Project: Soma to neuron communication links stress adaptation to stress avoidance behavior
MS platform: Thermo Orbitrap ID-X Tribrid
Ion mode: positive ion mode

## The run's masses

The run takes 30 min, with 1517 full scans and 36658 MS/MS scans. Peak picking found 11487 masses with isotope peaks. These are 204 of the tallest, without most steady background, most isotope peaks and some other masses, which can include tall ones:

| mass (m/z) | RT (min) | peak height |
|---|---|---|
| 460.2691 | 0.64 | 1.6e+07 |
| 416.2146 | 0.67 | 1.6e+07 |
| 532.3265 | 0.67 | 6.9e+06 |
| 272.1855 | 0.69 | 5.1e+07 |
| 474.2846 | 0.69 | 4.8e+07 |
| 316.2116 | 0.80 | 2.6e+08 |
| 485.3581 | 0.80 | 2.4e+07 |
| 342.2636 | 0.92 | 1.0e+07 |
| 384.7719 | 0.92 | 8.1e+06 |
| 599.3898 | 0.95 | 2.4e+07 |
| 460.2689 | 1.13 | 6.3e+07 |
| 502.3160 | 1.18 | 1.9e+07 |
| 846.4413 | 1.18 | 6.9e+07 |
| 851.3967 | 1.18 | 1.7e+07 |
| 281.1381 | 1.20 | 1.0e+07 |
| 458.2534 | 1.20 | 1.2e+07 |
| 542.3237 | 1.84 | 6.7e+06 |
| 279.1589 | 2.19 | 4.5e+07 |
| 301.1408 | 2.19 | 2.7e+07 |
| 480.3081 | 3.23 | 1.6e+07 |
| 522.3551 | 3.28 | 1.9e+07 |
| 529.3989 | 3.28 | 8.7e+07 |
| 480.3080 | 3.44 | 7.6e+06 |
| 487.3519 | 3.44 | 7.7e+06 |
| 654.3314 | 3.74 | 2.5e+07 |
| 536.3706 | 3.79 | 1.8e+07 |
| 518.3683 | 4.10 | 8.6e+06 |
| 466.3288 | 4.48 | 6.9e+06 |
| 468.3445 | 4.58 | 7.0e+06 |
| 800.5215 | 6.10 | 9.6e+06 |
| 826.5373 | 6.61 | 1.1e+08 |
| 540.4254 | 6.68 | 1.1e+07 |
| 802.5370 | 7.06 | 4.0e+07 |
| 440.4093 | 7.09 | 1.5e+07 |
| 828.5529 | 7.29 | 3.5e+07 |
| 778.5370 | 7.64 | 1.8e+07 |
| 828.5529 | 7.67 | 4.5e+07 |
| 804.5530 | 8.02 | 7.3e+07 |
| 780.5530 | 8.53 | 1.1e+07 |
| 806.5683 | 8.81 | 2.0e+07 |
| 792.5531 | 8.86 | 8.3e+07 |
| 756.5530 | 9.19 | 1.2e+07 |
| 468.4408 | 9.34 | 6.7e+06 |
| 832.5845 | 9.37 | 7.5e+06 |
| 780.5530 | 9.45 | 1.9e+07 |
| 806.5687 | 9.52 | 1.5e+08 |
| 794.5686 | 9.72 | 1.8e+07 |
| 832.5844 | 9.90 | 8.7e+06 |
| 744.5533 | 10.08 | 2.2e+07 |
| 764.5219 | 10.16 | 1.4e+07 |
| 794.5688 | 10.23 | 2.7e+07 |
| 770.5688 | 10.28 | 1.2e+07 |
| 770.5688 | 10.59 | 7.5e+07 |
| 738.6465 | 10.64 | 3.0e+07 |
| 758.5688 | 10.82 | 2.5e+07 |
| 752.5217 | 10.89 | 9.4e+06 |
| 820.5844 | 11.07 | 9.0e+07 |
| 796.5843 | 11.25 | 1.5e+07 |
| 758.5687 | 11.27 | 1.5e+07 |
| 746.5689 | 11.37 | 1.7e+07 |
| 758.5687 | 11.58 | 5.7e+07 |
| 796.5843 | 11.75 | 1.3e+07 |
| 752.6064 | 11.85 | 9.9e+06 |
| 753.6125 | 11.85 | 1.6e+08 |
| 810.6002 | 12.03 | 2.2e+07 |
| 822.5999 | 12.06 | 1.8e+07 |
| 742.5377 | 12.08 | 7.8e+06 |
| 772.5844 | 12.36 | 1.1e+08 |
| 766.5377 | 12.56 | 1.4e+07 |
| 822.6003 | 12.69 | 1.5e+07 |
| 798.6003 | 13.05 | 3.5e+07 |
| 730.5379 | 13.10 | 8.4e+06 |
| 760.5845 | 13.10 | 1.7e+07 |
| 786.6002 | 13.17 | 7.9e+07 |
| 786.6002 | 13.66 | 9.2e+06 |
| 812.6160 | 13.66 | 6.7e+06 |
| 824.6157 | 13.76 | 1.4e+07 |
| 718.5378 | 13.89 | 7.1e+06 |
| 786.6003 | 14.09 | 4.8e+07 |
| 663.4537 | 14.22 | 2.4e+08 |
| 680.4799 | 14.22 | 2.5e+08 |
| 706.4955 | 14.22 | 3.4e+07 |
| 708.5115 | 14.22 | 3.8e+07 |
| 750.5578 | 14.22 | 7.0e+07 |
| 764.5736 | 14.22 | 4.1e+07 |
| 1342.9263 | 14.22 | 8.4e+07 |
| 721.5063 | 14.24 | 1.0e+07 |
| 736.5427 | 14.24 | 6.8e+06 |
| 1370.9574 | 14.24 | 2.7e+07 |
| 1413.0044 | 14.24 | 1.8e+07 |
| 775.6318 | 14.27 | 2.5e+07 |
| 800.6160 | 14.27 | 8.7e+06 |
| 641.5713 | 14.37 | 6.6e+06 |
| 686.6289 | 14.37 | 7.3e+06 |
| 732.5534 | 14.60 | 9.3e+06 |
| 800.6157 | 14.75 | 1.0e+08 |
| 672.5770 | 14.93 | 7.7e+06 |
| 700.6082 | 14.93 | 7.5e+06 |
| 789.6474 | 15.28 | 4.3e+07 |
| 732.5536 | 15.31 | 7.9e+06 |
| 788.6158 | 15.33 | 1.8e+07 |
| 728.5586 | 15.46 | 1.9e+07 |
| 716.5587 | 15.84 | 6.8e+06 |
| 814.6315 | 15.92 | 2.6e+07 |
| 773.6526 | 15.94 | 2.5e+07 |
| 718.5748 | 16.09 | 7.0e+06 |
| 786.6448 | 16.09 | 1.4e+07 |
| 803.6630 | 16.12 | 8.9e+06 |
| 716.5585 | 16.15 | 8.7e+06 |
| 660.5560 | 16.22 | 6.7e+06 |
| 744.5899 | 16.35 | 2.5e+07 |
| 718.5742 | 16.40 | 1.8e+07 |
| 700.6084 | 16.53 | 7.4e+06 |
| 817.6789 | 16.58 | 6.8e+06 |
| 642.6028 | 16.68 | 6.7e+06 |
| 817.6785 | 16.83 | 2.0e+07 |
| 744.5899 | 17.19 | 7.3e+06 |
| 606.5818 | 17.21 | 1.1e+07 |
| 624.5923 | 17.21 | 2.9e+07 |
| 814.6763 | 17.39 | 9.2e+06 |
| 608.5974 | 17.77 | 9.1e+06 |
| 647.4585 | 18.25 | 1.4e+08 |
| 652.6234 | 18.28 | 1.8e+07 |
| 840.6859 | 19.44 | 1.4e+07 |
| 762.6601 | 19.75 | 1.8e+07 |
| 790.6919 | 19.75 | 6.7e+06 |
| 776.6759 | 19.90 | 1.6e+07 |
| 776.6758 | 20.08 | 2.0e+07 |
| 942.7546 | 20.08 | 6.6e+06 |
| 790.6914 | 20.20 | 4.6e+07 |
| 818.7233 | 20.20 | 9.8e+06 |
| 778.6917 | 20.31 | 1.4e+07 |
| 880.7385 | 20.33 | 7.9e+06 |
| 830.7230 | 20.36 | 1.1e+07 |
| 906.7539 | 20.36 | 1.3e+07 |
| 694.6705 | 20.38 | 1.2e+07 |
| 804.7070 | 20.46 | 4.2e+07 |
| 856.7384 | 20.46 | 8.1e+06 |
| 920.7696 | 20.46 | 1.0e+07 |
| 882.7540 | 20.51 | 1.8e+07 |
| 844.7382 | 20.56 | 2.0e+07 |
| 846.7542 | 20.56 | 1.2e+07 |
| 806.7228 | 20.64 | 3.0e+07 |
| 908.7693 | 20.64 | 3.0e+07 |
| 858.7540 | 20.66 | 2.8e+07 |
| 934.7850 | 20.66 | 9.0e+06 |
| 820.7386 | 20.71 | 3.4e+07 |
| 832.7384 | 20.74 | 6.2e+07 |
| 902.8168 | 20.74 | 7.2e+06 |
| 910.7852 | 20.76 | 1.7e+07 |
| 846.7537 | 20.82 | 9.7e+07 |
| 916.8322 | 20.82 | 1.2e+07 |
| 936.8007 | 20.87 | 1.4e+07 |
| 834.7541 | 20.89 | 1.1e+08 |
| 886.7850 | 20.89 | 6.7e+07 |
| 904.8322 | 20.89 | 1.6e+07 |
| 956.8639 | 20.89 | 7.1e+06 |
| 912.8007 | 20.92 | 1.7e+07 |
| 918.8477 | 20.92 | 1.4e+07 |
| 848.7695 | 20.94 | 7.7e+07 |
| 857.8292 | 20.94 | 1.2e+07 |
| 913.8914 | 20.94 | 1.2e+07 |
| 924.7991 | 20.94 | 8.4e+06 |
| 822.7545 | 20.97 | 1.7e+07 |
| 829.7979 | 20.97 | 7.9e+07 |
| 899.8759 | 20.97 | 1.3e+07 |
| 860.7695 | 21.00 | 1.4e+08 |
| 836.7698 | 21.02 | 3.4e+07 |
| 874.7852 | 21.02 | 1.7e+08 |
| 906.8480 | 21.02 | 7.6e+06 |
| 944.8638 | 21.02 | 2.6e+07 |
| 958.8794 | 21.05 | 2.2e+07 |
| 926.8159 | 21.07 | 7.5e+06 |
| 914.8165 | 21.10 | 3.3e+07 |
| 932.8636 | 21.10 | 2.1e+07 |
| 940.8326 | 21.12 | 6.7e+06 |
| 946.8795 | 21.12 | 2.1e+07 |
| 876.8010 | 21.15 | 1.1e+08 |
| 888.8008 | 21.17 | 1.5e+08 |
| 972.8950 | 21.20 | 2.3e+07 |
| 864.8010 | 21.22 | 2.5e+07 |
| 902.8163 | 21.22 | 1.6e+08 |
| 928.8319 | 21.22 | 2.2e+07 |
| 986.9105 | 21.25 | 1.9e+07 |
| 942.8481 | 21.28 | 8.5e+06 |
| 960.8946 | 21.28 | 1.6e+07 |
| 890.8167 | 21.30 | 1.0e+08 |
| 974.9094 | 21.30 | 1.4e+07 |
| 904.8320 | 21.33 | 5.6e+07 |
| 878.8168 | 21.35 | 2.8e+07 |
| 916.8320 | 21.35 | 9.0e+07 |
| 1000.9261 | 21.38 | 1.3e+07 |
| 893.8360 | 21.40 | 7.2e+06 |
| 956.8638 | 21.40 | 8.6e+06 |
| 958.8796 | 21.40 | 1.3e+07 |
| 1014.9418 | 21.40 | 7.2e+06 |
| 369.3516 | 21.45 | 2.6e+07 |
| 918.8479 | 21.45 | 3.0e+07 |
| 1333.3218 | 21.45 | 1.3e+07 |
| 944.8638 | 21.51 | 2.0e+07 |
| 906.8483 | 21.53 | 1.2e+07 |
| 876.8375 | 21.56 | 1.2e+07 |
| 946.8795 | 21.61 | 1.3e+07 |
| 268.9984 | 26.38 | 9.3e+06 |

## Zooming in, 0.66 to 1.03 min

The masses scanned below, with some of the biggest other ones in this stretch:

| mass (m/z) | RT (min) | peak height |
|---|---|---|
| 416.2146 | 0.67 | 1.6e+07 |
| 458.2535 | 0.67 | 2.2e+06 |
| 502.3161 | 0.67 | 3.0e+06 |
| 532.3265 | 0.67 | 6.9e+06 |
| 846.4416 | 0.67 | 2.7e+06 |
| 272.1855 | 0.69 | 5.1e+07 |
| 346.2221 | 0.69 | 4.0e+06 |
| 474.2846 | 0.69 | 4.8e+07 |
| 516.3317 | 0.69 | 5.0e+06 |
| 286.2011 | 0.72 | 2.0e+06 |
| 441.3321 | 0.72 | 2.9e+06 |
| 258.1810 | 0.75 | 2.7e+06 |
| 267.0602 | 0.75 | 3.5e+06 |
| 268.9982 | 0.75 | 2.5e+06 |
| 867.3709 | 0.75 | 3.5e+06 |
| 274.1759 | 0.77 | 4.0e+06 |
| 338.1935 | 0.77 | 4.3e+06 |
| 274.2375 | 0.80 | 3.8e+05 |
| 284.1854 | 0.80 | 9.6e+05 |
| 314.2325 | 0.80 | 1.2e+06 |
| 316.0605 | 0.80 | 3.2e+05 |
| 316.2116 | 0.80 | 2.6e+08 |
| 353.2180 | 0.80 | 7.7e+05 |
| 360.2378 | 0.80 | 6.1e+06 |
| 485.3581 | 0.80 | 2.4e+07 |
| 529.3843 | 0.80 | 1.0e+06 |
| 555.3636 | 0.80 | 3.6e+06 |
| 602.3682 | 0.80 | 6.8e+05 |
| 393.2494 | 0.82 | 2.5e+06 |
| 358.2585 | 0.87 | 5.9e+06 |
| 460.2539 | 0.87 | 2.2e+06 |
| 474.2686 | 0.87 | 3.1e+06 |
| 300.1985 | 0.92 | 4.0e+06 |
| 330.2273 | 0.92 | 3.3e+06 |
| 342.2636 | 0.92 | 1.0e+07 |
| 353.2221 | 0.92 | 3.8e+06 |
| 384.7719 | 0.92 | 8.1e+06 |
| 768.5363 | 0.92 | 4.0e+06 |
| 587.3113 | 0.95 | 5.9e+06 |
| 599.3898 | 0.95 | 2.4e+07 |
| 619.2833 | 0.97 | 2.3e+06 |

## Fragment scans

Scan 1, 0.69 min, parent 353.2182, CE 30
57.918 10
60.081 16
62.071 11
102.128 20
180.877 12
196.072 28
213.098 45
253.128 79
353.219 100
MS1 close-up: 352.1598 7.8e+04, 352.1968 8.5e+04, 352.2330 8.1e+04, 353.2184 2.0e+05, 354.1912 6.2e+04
Fragments with one fitting formula: 102.128 C6H16N+, 60.081 C3H10N+. No confident formula. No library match.

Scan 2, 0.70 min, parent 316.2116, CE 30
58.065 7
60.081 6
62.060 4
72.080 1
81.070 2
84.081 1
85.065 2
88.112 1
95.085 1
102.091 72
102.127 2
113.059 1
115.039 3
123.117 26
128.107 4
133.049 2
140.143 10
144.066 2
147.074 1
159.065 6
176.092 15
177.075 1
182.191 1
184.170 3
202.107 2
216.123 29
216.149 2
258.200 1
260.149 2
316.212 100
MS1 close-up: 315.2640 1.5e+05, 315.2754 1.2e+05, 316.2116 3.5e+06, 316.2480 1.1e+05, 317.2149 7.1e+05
[M+H]+ of C16H29NO5; a weak lead is COC(=O)CCC(=O)OCCN1C(C)(C)CC(O)CC1(C)C or something close to it.
Peaks:
  316.212 precursor
  216.123 C10H18NO4+
  176.092 C7H14NO4+
  159.065 C7H11O4+
  140.143 C9H18N+
  128.107 C7H14NO+
  123.117 C9H15+
  115.039 C5H7O3+
  102.091 C5H12NO+
  62.060 C2H8NO+
  60.081 C3H10N+
  58.065 C3H8N+
Chance of each structure for C16H29NO5 [M+H]+:
  COC(=O)CCC(=O)OCCN1C(C)(C)CC(O)CC1(C)C (0.33)
  C=C(CC(=O)OC)OOCCN1C(C)(C)CC(O)CC1(C)C (0.13)
  CC1(C)CC(O)CC(C)(C)N1CCOC(=O)CCCC(=O)O (in silico) (0.04)
  other (0.50)

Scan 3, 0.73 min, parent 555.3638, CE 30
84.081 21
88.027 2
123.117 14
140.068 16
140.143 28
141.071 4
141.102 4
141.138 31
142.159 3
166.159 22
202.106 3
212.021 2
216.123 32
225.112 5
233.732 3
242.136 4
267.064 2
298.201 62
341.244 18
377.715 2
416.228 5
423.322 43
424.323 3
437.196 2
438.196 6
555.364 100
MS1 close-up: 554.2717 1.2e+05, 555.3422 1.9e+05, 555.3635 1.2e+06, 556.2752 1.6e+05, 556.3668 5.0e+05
C29H51N2O8+; most likely C29H50N2O8 as [M+H]+. No structure assigned. This scan alone may not settle the call.
Peaks:
  555.364 precursor
  423.322 C24H43N2O4+
  416.228 C20H34NO8+
  298.201 C16H28NO4+
  225.112 C12H17O4+
  216.123 C10H18NO4+
  202.106 C9H16NO4+
  166.159 C11H20N+
  142.159 C9H20N+
  141.138 C8H17N2+
  141.102 C7H13N2O+
  140.143 C9H18N+
  123.117 C9H15+
  84.081 C5H10N+

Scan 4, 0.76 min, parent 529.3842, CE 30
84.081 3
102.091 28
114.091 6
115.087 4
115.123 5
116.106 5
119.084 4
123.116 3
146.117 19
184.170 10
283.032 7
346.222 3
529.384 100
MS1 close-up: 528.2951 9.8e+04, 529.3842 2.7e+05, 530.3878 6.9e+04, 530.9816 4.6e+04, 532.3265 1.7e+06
Ion formula C28H53N2O7+; adduct and structure open.
Peaks:
  529.384 precursor
  346.222 C17H32NO6+
  184.170 C11H22NO+
  146.117 C7H16NO2+
  123.116 C9H15+
  119.084 C9H11+
  116.106 C6H14NO+
  115.123 C6H15N2+
  115.087 C5H11N2O+
  114.091 C6H12NO+
  102.091 C5H12NO+
  84.081 C5H10N+

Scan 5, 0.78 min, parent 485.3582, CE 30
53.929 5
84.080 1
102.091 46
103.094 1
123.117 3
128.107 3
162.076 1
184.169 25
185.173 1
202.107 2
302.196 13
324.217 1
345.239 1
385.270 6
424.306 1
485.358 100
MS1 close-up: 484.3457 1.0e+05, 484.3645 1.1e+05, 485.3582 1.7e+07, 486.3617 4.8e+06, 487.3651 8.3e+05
Ion formula C26H49N2O6+; adduct and structure open.
Peaks:
  485.358 precursor
  385.270 C20H37N2O5+
  302.196 C15H28NO5+
  184.169 C11H22NO+
  128.107 C7H14NO+
  123.117 C9H15+
  102.091 C5H12NO+

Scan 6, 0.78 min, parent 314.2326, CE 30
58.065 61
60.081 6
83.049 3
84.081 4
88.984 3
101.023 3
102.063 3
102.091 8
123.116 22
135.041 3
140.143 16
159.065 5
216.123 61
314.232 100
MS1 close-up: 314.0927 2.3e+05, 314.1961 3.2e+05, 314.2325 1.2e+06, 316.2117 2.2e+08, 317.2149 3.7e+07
Ion formula C17H32NO4+; adduct and structure open.
Peaks:
  314.232 precursor
  216.123 C10H18NO4+
  159.065 C7H11O4+
  140.143 C9H18N+
  123.116 C9H15+
  102.091 C5H12NO+
  101.023 C4H5O3+
  84.081 C5H10N+
  83.049 C5H7O+
  60.081 C3H10N+
  58.065 C3H8N+

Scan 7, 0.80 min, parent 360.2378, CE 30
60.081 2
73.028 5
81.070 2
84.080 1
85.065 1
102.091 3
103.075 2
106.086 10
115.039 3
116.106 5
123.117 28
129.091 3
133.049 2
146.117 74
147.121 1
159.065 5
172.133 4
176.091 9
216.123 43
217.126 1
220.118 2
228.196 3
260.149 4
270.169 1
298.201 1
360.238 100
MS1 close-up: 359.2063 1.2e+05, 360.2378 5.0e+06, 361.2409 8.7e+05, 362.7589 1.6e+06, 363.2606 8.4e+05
Ion formula probably C18H34NO6+.
Peaks:
  360.238 precursor
  260.149 C12H22NO5+
  228.196 C13H26NO2+
  216.123 C10H18NO4+
  176.091 C7H14NO4+
  172.133 C9H18NO2+
  159.065 C7H11O4+
  146.117 C7H16NO2+
  129.091 C7H13O2+
  123.117 C9H15+
  116.106 C6H14NO+
  115.039 C5H7O3+
  106.086 C4H12NO2+
  102.091 C5H12NO+
  73.028 C3H5O2+

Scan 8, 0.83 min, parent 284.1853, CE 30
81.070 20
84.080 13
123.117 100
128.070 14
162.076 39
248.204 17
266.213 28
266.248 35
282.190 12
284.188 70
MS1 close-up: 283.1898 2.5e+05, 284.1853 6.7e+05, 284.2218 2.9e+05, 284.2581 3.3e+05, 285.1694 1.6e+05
Ion formula probably C15H26NO4+. This scan alone may not settle the call. The spectrum may be mixed.
Peaks:
  284.188 precursor
  162.076 C6H12NO4+
  128.070 C6H10NO2+
  123.117 C9H15+
  84.080 C5H10N+
  81.070 C6H9+

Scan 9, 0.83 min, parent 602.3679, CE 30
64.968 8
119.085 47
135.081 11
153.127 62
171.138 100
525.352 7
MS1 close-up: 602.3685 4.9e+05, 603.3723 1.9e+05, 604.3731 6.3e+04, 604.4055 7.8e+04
Formula candidates: C34H52NO8+ 0.68. The first would be C34H51NO8 as [M+H]+. Under C34H52NO8+: fragments: 171.138 C10H19O2+, 153.127 C10H17O+, 135.081 C9H11O+, 119.085 C9H11+. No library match.

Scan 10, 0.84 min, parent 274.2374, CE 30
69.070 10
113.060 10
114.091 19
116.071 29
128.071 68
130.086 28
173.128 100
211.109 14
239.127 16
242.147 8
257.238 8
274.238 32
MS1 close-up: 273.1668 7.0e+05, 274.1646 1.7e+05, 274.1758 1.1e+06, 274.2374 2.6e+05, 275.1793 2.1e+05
Ion formula probably C15H32NO3+. This scan alone may not settle the call. The spectrum may be mixed.
Peaks:
  274.238 precursor
  130.086 C6H12NO2+
  128.071 C6H10NO2+
  116.071 C5H10NO2+
  114.091 C6H12NO+
  113.060 C6H9O2+
  69.070 C5H9+

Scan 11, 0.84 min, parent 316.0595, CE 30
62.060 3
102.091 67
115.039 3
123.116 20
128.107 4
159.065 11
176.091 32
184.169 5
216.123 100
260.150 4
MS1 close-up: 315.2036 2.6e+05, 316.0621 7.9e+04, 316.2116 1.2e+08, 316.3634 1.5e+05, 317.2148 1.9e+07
Fragments with one fitting formula: 159.065 C7H11O4+, 102.091 C5H12NO+. No confident formula. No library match. The spectrum may be mixed.

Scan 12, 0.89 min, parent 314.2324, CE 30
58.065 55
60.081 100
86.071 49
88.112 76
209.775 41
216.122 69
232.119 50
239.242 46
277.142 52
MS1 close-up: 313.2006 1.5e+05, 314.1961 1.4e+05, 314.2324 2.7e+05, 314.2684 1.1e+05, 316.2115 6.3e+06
Ion formula probably C17H32NO4+.
Peaks:
  216.122 C10H18NO4+
  88.112 C5H14N+
  60.081 C3H10N+
  58.065 C3H8N+

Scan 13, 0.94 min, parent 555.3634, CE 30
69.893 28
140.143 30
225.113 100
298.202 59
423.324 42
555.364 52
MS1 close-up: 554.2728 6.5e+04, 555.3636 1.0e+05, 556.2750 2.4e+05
C29H51N2O8+; most likely C29H50N2O8 as [M+H]+. No structure assigned. This scan alone may not settle the call.
Peaks:
  555.364 precursor
  225.113 C12H17O4+
  140.143 C9H18N+

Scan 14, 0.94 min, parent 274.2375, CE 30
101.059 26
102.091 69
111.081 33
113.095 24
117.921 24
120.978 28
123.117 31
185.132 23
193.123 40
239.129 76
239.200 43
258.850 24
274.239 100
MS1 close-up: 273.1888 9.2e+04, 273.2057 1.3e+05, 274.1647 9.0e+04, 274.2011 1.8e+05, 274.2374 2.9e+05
Ion formula probably C15H32NO3+. This scan alone may not settle the call.
Peaks:
  274.239 precursor
  239.200 C15H27O2+
  123.117 C9H15+
  113.095 C7H13O+
  111.081 C7H11O+
  102.091 C5H12NO+
  101.059 C5H9O2+

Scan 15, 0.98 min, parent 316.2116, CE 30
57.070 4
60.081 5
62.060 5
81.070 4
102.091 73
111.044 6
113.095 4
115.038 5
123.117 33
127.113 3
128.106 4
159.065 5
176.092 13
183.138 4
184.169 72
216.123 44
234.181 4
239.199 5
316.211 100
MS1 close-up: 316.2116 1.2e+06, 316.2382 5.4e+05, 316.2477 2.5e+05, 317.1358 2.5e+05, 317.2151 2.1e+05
[M+H]+ of C16H29NO5; a weak lead is COC(=O)CCC(=O)OCCN1C(C)(C)CC(O)CC1(C)C or something close to it.
Peaks:
  316.211 precursor
  239.199 C15H27O2+
  216.123 C10H18NO4+
  184.169 C11H22NO+
  183.138 C11H19O2+
  176.092 C7H14NO4+
  159.065 C7H11O4+
  128.106 C7H14NO+
  123.117 C9H15+
  113.095 C7H13O+
  111.044 C6H7O2+
  102.091 C5H12NO+
  81.070 C6H9+
  62.060 C2H8NO+
  60.081 C3H10N+
  57.070 C4H9+
Chance of each structure for C16H29NO5 [M+H]+:
  COC(=O)CCC(=O)OCCN1C(C)(C)CC(O)CC1(C)C (0.33)
  C=C(CC(=O)OC)OOCCN1C(C)(C)CC(O)CC1(C)C (0.13)
  CC1(C)CC(O)CC(C)(C)N1CCOC(=O)CCCC(=O)O (in silico) (0.04)
  other (0.50)

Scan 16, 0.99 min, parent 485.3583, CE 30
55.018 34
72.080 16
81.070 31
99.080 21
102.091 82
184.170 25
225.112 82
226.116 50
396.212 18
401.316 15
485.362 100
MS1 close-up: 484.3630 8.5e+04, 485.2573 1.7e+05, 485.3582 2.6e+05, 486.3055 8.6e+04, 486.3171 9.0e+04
Formula candidates: C26H49N2O6+ 0.84. Under C26H49N2O6+: assigned product ions: 401.316 C25H41N2O2+, 225.112 C12H17O4+, 184.170 C11H22NO+, 102.091 C5H12NO+, 99.080 C6H11O+, 81.070 C6H9+, 72.080 C4H10N+, 55.018 C3H3O+. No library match.

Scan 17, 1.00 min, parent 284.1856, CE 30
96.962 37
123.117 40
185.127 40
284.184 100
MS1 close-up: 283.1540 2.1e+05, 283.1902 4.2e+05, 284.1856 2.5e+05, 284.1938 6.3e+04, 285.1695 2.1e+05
Ion formula probably C15H26NO4+. This scan alone may not settle the call.

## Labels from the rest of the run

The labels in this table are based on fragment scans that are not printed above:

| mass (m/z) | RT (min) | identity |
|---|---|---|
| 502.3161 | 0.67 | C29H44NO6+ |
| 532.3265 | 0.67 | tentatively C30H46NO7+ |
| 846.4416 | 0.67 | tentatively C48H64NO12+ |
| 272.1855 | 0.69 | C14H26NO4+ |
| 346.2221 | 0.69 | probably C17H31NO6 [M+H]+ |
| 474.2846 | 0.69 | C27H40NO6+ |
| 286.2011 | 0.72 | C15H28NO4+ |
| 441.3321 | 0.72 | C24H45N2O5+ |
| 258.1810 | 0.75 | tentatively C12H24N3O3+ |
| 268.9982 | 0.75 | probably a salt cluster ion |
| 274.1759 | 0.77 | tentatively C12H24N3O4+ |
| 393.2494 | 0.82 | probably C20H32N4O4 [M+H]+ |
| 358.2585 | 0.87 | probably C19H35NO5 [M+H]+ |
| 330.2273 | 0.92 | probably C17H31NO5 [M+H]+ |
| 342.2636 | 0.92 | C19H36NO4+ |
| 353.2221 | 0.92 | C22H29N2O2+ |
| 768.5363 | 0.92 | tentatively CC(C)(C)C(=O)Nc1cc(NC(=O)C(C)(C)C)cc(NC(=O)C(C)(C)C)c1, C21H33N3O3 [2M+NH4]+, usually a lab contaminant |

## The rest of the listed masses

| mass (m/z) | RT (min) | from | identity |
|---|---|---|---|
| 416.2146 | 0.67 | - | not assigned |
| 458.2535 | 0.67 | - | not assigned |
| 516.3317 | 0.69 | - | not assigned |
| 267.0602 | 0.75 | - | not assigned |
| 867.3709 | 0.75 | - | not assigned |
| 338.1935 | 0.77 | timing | probably [M+Na]+ of the molecule that gives 316.2116 (tentatively COC(=O)CCC(=O)OCCN1C(C)(C)CC(O)CC1(C)C or an isomer), usually a lab contaminant |
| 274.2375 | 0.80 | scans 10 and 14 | tentatively C15H32NO3+ (the spectrum may be mixed) |
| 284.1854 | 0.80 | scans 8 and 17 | tentatively C15H26NO4+ (the spectrum may be mixed) |
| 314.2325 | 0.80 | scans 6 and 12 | C17H32NO4+ |
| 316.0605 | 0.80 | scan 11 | not assigned |
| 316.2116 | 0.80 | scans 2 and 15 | tentatively COC(=O)CCC(=O)OCCN1C(C)(C)CC(O)CC1(C)C or an isomer, C16H29NO5 [M+H]+, usually a lab contaminant |
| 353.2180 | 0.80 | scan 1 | not assigned |
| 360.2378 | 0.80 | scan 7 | tentatively C18H34NO6+ |
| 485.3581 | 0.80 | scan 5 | C26H49N2O6+ |
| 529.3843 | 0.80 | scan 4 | C28H53N2O7+ |
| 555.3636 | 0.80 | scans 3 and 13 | probably C29H50N2O8 [M+H]+ |
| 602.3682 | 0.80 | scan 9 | not assigned |
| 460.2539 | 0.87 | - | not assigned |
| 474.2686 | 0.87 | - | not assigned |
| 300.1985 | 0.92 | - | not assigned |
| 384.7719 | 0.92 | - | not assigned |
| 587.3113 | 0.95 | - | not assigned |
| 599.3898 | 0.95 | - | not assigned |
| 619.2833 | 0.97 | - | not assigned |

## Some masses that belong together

- At 0.80 min, 2 masses probably come from one molecule, tentatively COC(=O)CCC(=O)OCCN1C(C)(C)CC(O)CC1(C)C or an isomer (C16H29NO5), usually a lab contaminant: 316.2116 [M+H]+ and 338.1935 [M+Na]+.